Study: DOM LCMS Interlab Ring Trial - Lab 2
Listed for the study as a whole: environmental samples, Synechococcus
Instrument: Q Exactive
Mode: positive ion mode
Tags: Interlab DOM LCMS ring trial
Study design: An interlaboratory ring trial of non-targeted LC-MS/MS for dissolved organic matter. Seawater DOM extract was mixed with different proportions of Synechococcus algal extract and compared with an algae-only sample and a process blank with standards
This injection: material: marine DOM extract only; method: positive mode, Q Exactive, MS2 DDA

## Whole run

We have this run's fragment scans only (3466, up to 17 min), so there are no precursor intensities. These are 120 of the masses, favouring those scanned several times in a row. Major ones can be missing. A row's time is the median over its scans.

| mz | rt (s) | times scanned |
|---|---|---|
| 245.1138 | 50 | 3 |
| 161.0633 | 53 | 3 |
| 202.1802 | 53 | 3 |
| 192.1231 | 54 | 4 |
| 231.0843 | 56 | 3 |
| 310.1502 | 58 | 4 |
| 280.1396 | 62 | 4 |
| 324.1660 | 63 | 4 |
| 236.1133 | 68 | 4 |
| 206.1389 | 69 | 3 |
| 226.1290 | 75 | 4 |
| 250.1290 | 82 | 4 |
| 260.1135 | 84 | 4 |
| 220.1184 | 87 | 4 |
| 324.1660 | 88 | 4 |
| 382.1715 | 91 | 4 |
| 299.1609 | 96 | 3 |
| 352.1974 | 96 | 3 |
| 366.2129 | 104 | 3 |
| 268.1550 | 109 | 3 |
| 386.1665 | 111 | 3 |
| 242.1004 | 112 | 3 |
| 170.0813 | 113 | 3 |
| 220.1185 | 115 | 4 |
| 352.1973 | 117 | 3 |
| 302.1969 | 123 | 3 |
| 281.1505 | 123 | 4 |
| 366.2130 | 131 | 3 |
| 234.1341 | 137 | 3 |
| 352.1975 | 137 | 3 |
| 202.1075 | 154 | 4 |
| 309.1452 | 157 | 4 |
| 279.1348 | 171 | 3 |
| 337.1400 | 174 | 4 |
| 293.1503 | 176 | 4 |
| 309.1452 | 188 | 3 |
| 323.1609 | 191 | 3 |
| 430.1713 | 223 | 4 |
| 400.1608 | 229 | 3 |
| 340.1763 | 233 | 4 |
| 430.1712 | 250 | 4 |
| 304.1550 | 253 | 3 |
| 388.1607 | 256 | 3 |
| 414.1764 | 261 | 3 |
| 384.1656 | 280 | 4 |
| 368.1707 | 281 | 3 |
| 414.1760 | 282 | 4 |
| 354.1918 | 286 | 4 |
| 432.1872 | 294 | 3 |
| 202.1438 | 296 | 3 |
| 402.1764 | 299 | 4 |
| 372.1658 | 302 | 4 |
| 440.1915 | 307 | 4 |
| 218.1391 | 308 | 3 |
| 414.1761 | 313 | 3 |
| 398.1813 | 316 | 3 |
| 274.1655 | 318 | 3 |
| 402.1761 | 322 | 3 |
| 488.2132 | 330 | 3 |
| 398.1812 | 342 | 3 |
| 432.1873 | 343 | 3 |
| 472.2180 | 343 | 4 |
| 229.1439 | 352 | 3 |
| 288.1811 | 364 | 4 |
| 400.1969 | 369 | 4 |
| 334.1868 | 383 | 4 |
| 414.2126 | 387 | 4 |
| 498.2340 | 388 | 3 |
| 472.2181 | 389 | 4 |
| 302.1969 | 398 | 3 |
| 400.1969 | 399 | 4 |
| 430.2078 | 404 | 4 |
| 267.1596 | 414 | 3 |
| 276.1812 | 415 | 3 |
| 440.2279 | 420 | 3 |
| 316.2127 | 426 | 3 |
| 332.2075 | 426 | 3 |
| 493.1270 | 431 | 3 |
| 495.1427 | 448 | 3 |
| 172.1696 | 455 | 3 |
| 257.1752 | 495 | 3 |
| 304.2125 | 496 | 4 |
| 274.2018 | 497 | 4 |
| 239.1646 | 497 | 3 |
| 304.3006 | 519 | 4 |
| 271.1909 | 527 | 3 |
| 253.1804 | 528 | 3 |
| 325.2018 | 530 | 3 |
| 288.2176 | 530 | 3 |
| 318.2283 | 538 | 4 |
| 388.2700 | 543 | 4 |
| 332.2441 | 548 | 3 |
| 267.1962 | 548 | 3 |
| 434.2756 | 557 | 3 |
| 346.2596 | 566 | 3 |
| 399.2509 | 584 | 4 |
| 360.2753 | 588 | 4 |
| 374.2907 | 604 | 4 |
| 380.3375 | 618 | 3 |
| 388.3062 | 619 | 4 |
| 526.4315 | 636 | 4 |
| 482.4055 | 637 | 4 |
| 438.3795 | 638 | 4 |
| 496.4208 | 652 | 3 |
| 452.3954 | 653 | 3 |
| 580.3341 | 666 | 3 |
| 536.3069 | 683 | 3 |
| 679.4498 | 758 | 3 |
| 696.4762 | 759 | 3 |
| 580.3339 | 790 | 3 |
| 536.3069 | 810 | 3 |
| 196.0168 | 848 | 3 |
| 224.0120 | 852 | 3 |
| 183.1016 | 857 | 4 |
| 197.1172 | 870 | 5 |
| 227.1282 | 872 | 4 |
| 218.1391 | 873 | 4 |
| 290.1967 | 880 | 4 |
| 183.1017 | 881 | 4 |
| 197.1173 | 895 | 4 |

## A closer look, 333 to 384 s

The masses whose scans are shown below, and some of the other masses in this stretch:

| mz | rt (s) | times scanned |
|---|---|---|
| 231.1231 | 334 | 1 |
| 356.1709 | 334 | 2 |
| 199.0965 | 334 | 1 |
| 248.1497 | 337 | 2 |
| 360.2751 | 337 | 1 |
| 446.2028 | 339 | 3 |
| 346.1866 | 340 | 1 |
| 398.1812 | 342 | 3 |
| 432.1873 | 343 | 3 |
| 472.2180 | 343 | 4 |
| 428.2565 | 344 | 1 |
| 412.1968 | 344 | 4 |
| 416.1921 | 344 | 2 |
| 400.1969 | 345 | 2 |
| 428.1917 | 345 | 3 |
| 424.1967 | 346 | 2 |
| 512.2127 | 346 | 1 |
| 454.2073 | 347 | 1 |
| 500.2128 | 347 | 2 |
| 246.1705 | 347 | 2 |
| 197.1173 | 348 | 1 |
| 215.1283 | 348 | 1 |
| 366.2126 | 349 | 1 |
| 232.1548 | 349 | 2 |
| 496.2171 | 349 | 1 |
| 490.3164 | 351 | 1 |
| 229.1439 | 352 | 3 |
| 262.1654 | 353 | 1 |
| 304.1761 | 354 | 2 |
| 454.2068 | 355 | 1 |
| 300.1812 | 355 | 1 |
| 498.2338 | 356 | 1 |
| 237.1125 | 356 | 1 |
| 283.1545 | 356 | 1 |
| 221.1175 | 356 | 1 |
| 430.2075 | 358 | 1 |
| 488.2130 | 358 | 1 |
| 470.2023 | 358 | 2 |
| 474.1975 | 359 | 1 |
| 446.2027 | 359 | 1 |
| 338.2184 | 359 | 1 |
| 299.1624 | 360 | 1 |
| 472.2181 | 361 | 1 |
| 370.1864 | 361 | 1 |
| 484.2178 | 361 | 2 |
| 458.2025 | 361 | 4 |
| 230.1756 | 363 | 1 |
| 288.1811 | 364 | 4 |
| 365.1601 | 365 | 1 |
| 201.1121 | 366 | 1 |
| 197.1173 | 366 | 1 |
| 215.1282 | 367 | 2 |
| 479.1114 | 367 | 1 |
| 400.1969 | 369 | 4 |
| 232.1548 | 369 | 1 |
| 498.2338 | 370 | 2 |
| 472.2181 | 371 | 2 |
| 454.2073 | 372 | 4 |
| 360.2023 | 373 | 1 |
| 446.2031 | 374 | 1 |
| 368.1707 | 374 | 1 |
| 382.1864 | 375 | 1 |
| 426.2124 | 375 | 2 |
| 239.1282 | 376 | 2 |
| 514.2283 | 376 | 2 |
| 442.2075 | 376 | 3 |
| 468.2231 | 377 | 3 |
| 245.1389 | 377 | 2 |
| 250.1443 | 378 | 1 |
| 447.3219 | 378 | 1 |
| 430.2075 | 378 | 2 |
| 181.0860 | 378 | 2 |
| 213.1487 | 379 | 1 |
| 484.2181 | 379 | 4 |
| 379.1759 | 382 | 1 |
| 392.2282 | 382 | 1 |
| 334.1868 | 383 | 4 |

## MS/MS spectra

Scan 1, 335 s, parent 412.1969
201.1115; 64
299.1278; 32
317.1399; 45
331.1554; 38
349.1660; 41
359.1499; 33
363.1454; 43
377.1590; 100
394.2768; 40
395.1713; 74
The ion is C20H30NO8+.
Fragment ions:
m/z 395.1713 C20H27O8+
m/z 377.1590 C20H25O7+
m/z 363.1454 C19H23O7+
m/z 359.1499 C20H23O6+
m/z 349.1660 C19H25O6+
m/z 331.1554 C19H23O5+
m/z 299.1278 C18H19O4+
m/z 201.1115 C10H17O4+

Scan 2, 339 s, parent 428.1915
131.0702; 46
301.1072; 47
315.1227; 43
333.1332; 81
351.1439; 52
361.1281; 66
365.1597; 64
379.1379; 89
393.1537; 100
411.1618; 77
C20H30NO9+; most likely C20H26O9 as [M+NH4]+. No structure assigned.
Fragment ions:
m/z 393.1537 C20H25O8+
m/z 379.1379 C19H23O8+
m/z 365.1597 C19H25O7+
m/z 361.1281 C19H21O7+
m/z 351.1439 C18H23O7+
m/z 333.1332 C18H21O6+
m/z 315.1227 C18H19O5+
m/z 301.1072 C17H17O5+
m/z 131.0702 C6H11O3+

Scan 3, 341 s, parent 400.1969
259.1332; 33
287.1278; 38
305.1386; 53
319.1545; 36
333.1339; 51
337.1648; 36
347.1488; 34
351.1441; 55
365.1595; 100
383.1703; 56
C19H30NO8+; most likely C19H26O8 as [M+NH4]+. No structure assigned.
Fragment ions:
m/z 383.1703 C19H27O8+
m/z 365.1595 C19H25O7+
m/z 351.1441 C18H23O7+
m/z 347.1488 C19H23O6+
m/z 337.1648 C18H25O6+
m/z 333.1339 C18H21O6+
m/z 319.1545 C18H23O5+
m/z 305.1386 C17H21O5+
m/z 287.1278 C17H19O4+
m/z 259.1332 C16H19O3+

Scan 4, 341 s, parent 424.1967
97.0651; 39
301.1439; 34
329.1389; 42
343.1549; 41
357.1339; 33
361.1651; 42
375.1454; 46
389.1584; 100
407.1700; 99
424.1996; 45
C21H30NO8+; most likely C21H26O8 as [M+NH4]+. No structure assigned.
Fragment ions:
m/z 424.1996 C21H30NO8+ precursor
m/z 407.1700 C21H27O8+
m/z 389.1584 C21H25O7+
m/z 375.1454 C20H23O7+
m/z 361.1651 C20H25O6+
m/z 357.1339 C20H21O6+
m/z 343.1549 C20H23O5+
m/z 329.1389 C19H21O5+
m/z 301.1439 C18H21O4+
m/z 97.0651 C6H9O+

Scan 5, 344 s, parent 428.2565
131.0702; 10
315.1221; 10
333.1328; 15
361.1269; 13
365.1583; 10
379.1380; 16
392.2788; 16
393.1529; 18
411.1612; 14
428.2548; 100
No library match. No formula scored well. Neutral losses: HCl to 392.2788. By mass alone: 131.0702 C6H11O3+.

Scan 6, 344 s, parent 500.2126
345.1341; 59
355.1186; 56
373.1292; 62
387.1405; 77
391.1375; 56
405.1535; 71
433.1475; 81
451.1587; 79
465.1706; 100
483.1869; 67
The ion is C23H34NO11+.
Fragment ions:
m/z 483.1869 C23H31O11+
m/z 451.1587 C22H27O10+
m/z 405.1535 C21H25O8+
m/z 391.1375 C20H23O8+
m/z 373.1292 C20H21O7+
m/z 355.1186 C20H19O6+

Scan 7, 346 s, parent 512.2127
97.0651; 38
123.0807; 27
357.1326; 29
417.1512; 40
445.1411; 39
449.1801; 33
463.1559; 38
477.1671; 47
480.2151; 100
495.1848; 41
Tentative composition C24H34NO11+. This scan alone may not settle the call.
Fragment ions:
m/z 495.1848 C24H31O11+
m/z 449.1801 C23H29O9+
m/z 97.0651 C6H9O+

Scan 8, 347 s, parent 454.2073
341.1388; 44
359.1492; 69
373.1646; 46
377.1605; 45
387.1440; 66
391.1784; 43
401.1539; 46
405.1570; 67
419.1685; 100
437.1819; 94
Reads as calcium adduct ion (CaC16H36N3O9+).

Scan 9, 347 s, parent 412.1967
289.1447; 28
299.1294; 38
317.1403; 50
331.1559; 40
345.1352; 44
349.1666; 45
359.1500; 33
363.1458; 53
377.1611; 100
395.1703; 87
C20H30NO8+; most likely C20H26O8 as [M+NH4]+. No structure assigned.

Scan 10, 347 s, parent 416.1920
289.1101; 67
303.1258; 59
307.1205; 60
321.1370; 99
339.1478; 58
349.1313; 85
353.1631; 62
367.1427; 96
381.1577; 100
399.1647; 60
Tentative composition C19H30NO9+. This spectrum alone may not be enough to confirm it.

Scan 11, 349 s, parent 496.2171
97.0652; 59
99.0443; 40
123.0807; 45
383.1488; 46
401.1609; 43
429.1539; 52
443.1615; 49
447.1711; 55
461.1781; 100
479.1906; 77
C24H34NO10+; most likely C24H30O10 as [M+NH4]+. No structure assigned. This scan alone may not settle the call.
Fragment ions:
m/z 479.1906 C24H31O10+
m/z 429.1539 C23H25O8+
m/z 401.1609 C22H25O7+
m/z 383.1488 C22H23O6+
m/z 99.0443 C5H7O2+
m/z 97.0652 C6H9O+

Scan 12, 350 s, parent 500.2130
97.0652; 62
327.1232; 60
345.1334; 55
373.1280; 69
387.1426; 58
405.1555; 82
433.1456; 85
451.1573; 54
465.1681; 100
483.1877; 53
C23H34NO11+; most likely C23H30O11 as [M+NH4]+. No structure assigned.
Fragment ions:
m/z 483.1877 C23H31O11+
m/z 405.1555 C21H25O8+
m/z 387.1426 C21H23O7+
m/z 373.1280 C20H21O7+
m/z 97.0652 C6H9O+

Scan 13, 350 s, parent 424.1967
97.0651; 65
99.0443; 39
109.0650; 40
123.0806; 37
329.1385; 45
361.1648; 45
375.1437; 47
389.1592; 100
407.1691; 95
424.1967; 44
C21H30NO8+; most likely C21H26O8 as [M+NH4]+. No structure assigned. This scan alone may not settle the call.
Fragment ions:
m/z 424.1967 C21H30NO8+ precursor
m/z 407.1691 C21H27O8+
m/z 389.1592 C21H25O7+
m/z 375.1437 C20H23O7+
m/z 361.1648 C20H25O6+
m/z 329.1385 C19H21O5+
m/z 109.0650 C7H9O+
m/z 99.0443 C5H7O2+
m/z 97.0651 C6H9O+

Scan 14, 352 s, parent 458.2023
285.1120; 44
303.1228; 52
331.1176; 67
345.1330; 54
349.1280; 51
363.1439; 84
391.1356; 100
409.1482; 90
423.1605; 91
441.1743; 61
C21H32NO10+; most likely C21H28O10 as [M+NH4]+. No structure assigned.
Fragment ions:
m/z 441.1743 C21H29O10+
m/z 409.1482 C20H25O9+
m/z 363.1439 C19H23O7+
m/z 349.1280 C18H21O7+
m/z 345.1330 C19H21O6+
m/z 331.1176 C18H19O6+

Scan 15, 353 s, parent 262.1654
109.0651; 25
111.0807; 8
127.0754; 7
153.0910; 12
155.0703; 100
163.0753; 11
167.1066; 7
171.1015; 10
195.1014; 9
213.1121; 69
C12H24NO5+; most likely C12H20O5 as [M+NH4]+. No structure assigned.
Fragment ions:
m/z 213.1121 C11H17O4+
m/z 195.1014 C11H15O3+
m/z 171.1015 C9H15O3+
m/z 167.1066 C10H15O2+
m/z 163.0753 C10H11O2+
m/z 153.0910 C9H13O2+
m/z 127.0754 C7H11O2+
m/z 111.0807 C7H11O+
m/z 109.0651 C7H9O+

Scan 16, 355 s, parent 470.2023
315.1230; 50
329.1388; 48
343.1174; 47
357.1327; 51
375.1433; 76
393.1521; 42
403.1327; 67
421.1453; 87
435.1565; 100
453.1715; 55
The ion is C22H32NO10+.
Fragment ions:
m/z 375.1433 C20H23O7+
m/z 357.1327 C20H21O6+
m/z 343.1174 C19H19O6+
m/z 329.1388 C19H21O5+

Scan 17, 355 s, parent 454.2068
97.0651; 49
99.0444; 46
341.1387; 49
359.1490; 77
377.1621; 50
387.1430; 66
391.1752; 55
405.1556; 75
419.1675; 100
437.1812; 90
Reads as calcium adduct ion (CaC16H36N3O9+).

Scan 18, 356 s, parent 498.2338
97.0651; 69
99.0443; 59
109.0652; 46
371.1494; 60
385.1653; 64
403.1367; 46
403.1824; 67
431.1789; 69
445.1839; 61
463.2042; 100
The ion is C24H36NO10+.
Fragment ions:
m/z 431.1789 C19H29NO10+•
m/z 403.1824 C18H29NO9+•
m/z 385.1653 C22H25O6+
m/z 371.1494 C21H23O6+
m/z 109.0652 C7H9O+
m/z 99.0443 C5H7O2+
m/z 97.0651 C6H9O+

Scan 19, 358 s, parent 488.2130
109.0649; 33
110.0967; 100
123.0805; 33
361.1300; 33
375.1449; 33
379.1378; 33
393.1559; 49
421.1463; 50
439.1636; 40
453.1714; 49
Tentative composition C22H34NO11+.
Fragment ions:
m/z 393.1559 C20H25O8+
m/z 379.1378 C19H23O8+
m/z 375.1449 C20H23O7+
m/z 109.0649 C7H9O+

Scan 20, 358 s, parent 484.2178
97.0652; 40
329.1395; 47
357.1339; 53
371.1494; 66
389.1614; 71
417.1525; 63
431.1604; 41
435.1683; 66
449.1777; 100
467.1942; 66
The ion is C23H34NO10+.

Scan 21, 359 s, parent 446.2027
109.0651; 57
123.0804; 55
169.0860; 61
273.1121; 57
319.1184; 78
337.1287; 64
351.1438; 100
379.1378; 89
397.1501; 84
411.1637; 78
C20H32NO10+; most likely C20H28O10 as [M+NH4]+. No structure assigned.
Fragment ions:
m/z 411.1637 C20H27O9+
m/z 397.1501 C19H25O9+
m/z 379.1378 C19H23O8+
m/z 351.1438 C18H23O7+
m/z 337.1287 C17H21O7+
m/z 319.1184 C17H19O6+
m/z 169.0860 C9H13O3+
m/z 109.0651 C7H9O+

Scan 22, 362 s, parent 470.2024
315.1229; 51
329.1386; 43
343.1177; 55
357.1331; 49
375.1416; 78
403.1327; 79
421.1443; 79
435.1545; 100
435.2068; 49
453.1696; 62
The ion is C22H32NO10+.
Fragment ions:
m/z 357.1331 C20H21O6+
m/z 343.1177 C19H19O6+
m/z 329.1386 C19H21O5+

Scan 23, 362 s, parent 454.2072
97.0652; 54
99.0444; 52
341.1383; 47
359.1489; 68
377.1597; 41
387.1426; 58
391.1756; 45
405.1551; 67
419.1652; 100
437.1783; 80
The ion is C22H32NO9+.
Fragment ions:
m/z 405.1551 C21H25O8+
m/z 391.1756 C21H27O7+
m/z 387.1426 C21H23O7+
m/z 377.1597 C20H25O7+
m/z 359.1489 C20H23O6+
m/z 341.1383 C20H21O5+
m/z 99.0444 C5H7O2+
m/z 97.0652 C6H9O+

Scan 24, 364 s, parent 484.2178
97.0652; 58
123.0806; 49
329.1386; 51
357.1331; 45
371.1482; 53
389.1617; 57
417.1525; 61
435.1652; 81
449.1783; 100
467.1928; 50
C23H34NO10+; most likely C23H30O10 as [M+NH4]+. No structure assigned.
Fragment ions:
m/z 467.1928 C23H31O10+
m/z 435.1652 C22H27O9+
m/z 371.1482 C21H23O6+
m/z 357.1331 C20H21O6+
m/z 97.0652 C6H9O+

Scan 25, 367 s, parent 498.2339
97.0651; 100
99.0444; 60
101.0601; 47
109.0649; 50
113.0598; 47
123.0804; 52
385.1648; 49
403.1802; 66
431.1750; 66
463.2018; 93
C24H36NO10+; most likely C24H32O10 as [M+NH4]+. No structure assigned.

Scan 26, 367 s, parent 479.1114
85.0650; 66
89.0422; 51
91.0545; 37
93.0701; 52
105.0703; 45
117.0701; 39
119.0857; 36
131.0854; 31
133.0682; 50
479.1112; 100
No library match. Ranked ion formulas (unconfirmed): C21H23N2O9S+, score 0.08. By mass alone: 131.0854 C10H11+, 119.0857 C9H11+, 117.0701 C9H9+, 105.0703 C8H9+, 93.0701 C7H9+, 91.0545 C7H7+, 85.0650 C5H9O+.

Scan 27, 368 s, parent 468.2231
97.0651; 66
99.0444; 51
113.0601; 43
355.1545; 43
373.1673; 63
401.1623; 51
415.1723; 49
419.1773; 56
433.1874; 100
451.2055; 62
The ion is C23H34NO9+.

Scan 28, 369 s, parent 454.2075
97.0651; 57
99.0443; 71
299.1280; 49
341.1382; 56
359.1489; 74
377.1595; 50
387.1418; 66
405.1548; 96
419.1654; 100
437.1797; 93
Reads as calcium adduct ion (CaC16H36N3O9+).

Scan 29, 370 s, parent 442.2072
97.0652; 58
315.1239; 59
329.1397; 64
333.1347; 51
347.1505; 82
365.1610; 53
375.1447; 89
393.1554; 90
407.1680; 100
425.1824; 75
The ion is C21H32NO9+.
Fragment ions:
m/z 425.1824 C21H29O9+
m/z 393.1554 C20H25O8+
m/z 375.1447 C20H23O7+
m/z 365.1610 C19H25O7+
m/z 347.1505 C19H23O6+
m/z 333.1347 C18H21O6+
m/z 329.1397 C19H21O5+
m/z 315.1239 C18H19O5+
m/z 97.0652 C6H9O+

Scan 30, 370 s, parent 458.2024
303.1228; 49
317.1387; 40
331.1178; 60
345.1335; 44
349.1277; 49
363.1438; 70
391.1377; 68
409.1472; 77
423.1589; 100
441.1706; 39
The ion is C21H32NO10+.
Fragment ions:
m/z 391.1377 C20H23O8+
m/z 363.1438 C19H23O7+
m/z 349.1277 C18H21O7+
m/z 345.1335 C19H21O6+
m/z 331.1178 C18H19O6+
m/z 317.1387 C18H21O5+

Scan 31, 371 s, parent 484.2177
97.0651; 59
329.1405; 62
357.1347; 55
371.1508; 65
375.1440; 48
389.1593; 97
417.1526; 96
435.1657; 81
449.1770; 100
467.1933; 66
The ion is C23H34NO10+.

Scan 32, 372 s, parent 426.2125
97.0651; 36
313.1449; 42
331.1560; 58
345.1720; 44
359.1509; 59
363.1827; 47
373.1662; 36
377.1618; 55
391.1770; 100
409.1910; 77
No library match. No formula scored well. By mass alone: 97.0651 C6H9O+.

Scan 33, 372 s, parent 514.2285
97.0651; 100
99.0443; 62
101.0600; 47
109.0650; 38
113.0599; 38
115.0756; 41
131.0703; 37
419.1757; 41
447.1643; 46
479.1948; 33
C24H36NO11+; most likely C24H32O11 as [M+NH4]+. No structure assigned. This scan alone may not settle the call.
Fragment ions:
m/z 447.1643 C23H27O9+
m/z 131.0703 C6H11O3+
m/z 115.0756 C6H11O2+
m/z 113.0599 C6H9O2+
m/z 109.0650 C7H9O+
m/z 101.0600 C5H9O2+
m/z 99.0443 C5H7O2+
m/z 97.0651 C6H9O+

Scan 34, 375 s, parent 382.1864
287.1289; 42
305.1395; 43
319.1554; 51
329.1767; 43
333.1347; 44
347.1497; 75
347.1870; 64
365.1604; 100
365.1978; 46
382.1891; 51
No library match. No formula scored well. Neutral losses: NH3 to 365.1604, H2O + NH3 to 347.1497.

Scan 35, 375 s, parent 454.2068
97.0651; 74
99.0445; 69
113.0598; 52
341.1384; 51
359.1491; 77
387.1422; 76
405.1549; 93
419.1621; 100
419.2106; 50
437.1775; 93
Reads as calcium adduct ion (CaC16H36N3O9+).

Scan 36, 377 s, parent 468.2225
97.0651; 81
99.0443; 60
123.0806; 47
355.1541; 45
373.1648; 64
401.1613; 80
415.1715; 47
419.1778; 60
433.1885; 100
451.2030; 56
C23H34NO9+; most likely C23H30O9 as [M+NH4]+. No structure assigned.

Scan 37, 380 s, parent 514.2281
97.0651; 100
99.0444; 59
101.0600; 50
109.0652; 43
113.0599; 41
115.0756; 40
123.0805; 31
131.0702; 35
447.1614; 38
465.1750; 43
C24H36NO11+; most likely C24H32O11 as [M+NH4]+. No structure assigned. This scan alone may not settle the call.
Fragment ions:
m/z 465.1750 C23H29O10+
m/z 131.0702 C6H11O3+
m/z 115.0756 C6H11O2+
m/z 113.0599 C6H9O2+
m/z 109.0652 C7H9O+
m/z 101.0600 C5H9O2+
m/z 99.0444 C5H7O2+
m/z 97.0651 C6H9O+

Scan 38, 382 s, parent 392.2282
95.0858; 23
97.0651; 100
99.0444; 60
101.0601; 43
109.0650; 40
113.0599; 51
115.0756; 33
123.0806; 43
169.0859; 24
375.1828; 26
Tentative composition C18H34NO8+.
Fragment ions:
m/z 169.0859 C9H13O3+
m/z 115.0756 C6H11O2+
m/z 113.0599 C6H9O2+
m/z 109.0650 C7H9O+
m/z 101.0601 C5H9O2+
m/z 99.0444 C5H7O2+
m/z 97.0651 C6H9O+
m/z 95.0858 C7H11+

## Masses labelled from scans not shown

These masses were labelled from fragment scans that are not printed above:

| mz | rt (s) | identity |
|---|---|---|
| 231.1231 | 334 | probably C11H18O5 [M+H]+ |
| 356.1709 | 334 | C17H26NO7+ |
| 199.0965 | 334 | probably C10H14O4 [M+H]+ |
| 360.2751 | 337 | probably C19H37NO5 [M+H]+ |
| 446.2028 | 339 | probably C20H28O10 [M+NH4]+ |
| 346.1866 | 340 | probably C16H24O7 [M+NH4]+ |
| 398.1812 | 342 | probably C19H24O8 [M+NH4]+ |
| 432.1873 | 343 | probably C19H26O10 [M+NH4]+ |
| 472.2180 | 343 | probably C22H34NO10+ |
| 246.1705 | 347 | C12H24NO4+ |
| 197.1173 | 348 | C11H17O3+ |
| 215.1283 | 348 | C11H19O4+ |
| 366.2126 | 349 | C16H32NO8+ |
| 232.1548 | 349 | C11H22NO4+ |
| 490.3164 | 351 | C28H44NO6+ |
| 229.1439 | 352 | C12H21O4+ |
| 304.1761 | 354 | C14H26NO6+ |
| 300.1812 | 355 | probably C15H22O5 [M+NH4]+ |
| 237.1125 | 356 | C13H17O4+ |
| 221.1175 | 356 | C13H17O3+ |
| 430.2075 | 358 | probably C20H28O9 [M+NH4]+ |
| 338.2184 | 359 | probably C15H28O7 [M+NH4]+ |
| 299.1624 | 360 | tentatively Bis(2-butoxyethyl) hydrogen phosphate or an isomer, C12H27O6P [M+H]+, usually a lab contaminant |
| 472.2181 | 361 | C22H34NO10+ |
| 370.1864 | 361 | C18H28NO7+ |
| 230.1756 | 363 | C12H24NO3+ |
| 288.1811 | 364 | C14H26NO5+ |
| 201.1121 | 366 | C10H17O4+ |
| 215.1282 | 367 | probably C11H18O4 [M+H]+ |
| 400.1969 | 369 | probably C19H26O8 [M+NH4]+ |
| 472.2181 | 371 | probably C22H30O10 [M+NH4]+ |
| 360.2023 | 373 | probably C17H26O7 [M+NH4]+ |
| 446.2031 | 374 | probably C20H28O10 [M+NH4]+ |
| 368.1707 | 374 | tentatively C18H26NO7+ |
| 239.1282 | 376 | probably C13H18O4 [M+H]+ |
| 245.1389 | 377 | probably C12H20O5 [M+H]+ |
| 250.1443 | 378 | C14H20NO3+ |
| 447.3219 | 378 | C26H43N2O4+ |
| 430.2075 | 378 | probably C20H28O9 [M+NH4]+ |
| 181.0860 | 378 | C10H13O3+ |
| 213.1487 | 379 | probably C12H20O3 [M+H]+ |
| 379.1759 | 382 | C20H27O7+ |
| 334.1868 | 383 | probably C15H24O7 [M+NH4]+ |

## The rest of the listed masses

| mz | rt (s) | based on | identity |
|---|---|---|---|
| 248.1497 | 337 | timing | probably [M+NH4]+ of the molecule that gives 231.1231 (C11H18O5) |
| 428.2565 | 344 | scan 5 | not assigned |
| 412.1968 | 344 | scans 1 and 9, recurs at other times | probably C20H26O8 [M+NH4]+ (perhaps background, or a peak's tail) |
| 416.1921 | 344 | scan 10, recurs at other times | tentatively C19H30NO9+ (perhaps background, or a peak's tail) |
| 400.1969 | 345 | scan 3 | probably C19H26O8 [M+NH4]+ |
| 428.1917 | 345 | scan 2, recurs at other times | probably C20H26O9 [M+NH4]+ (perhaps background, or a peak's tail) |
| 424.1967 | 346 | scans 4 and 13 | probably C21H26O8 [M+NH4]+ |
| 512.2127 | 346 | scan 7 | tentatively C24H34NO11+ |
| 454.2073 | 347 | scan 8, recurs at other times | probably a calcium adduct ion (perhaps background, or a peak's tail) |
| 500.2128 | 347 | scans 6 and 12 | probably C23H30O11 [M+NH4]+ |
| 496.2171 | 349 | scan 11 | probably C24H30O10 [M+NH4]+ |
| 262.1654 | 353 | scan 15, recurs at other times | probably C12H20O5 [M+NH4]+ (perhaps background, or a peak's tail) |
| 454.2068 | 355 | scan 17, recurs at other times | probably a calcium adduct ion (perhaps background, or a peak's tail) |
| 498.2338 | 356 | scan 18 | C24H36NO10+ |
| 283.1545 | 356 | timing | probably [M+H]+ of the molecule that gives 300.1812 (C15H22O5) |
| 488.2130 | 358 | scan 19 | tentatively C22H34NO11+ |
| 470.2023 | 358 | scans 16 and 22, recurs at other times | C22H32NO10+ (perhaps background, or a peak's tail) |
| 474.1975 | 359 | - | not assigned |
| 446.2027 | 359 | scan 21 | probably C20H28O10 [M+NH4]+ |
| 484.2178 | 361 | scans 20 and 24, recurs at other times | probably C23H30O10 [M+NH4]+ (perhaps background, or a peak's tail) |
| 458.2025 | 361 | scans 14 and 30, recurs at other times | probably C21H28O10 [M+NH4]+ (perhaps background, or a peak's tail) |
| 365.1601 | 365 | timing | probably [M+H-H2O]+ of the molecule that gives 400.1969 (C19H26O8) |
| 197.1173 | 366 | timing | probably [M+H-H2O]+ of the molecule that gives 215.1282 (C11H18O4) |
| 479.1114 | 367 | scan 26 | not assigned |
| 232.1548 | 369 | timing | probably [M+NH4]+ of the molecule that gives 215.1282 (C11H18O4) |
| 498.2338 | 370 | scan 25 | probably C24H32O10 [M+NH4]+ |
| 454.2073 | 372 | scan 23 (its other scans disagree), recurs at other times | C22H32NO9+ (perhaps background, or a peak's tail) |
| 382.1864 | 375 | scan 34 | not assigned |
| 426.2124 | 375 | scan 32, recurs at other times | not assigned (perhaps background, or a peak's tail) |
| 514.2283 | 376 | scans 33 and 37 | probably C24H32O11 [M+NH4]+ |
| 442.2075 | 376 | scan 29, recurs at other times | C21H32NO9+ (perhaps background, or a peak's tail) |
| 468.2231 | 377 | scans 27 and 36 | probably C23H30O9 [M+NH4]+ |
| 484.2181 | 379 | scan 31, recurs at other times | probably C23H34NO10+ (perhaps background, or a peak's tail) |
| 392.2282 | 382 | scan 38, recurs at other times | tentatively C18H34NO8+ (perhaps background, or a peak's tail) |

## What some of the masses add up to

- At 334 s, 2 masses probably come from one molecule, C11H18O5: 231.1231 [M+H]+ and 248.1497 [M+NH4]+.
- At 355 s, 2 masses probably come from one molecule, C15H22O5: 300.1812 [M+NH4]+ and 283.1545 [M+H]+.
- At 367 s, 3 masses probably come from one molecule, C11H18O4: 215.1282 [M+H]+, 232.1548 [M+NH4]+ and 197.1173 [M+H-H2O]+.
- At 369 s, 2 masses probably come from one molecule, C19H26O8: 400.1969 [M+NH4]+ and 365.1601 [M+H-H2O]+.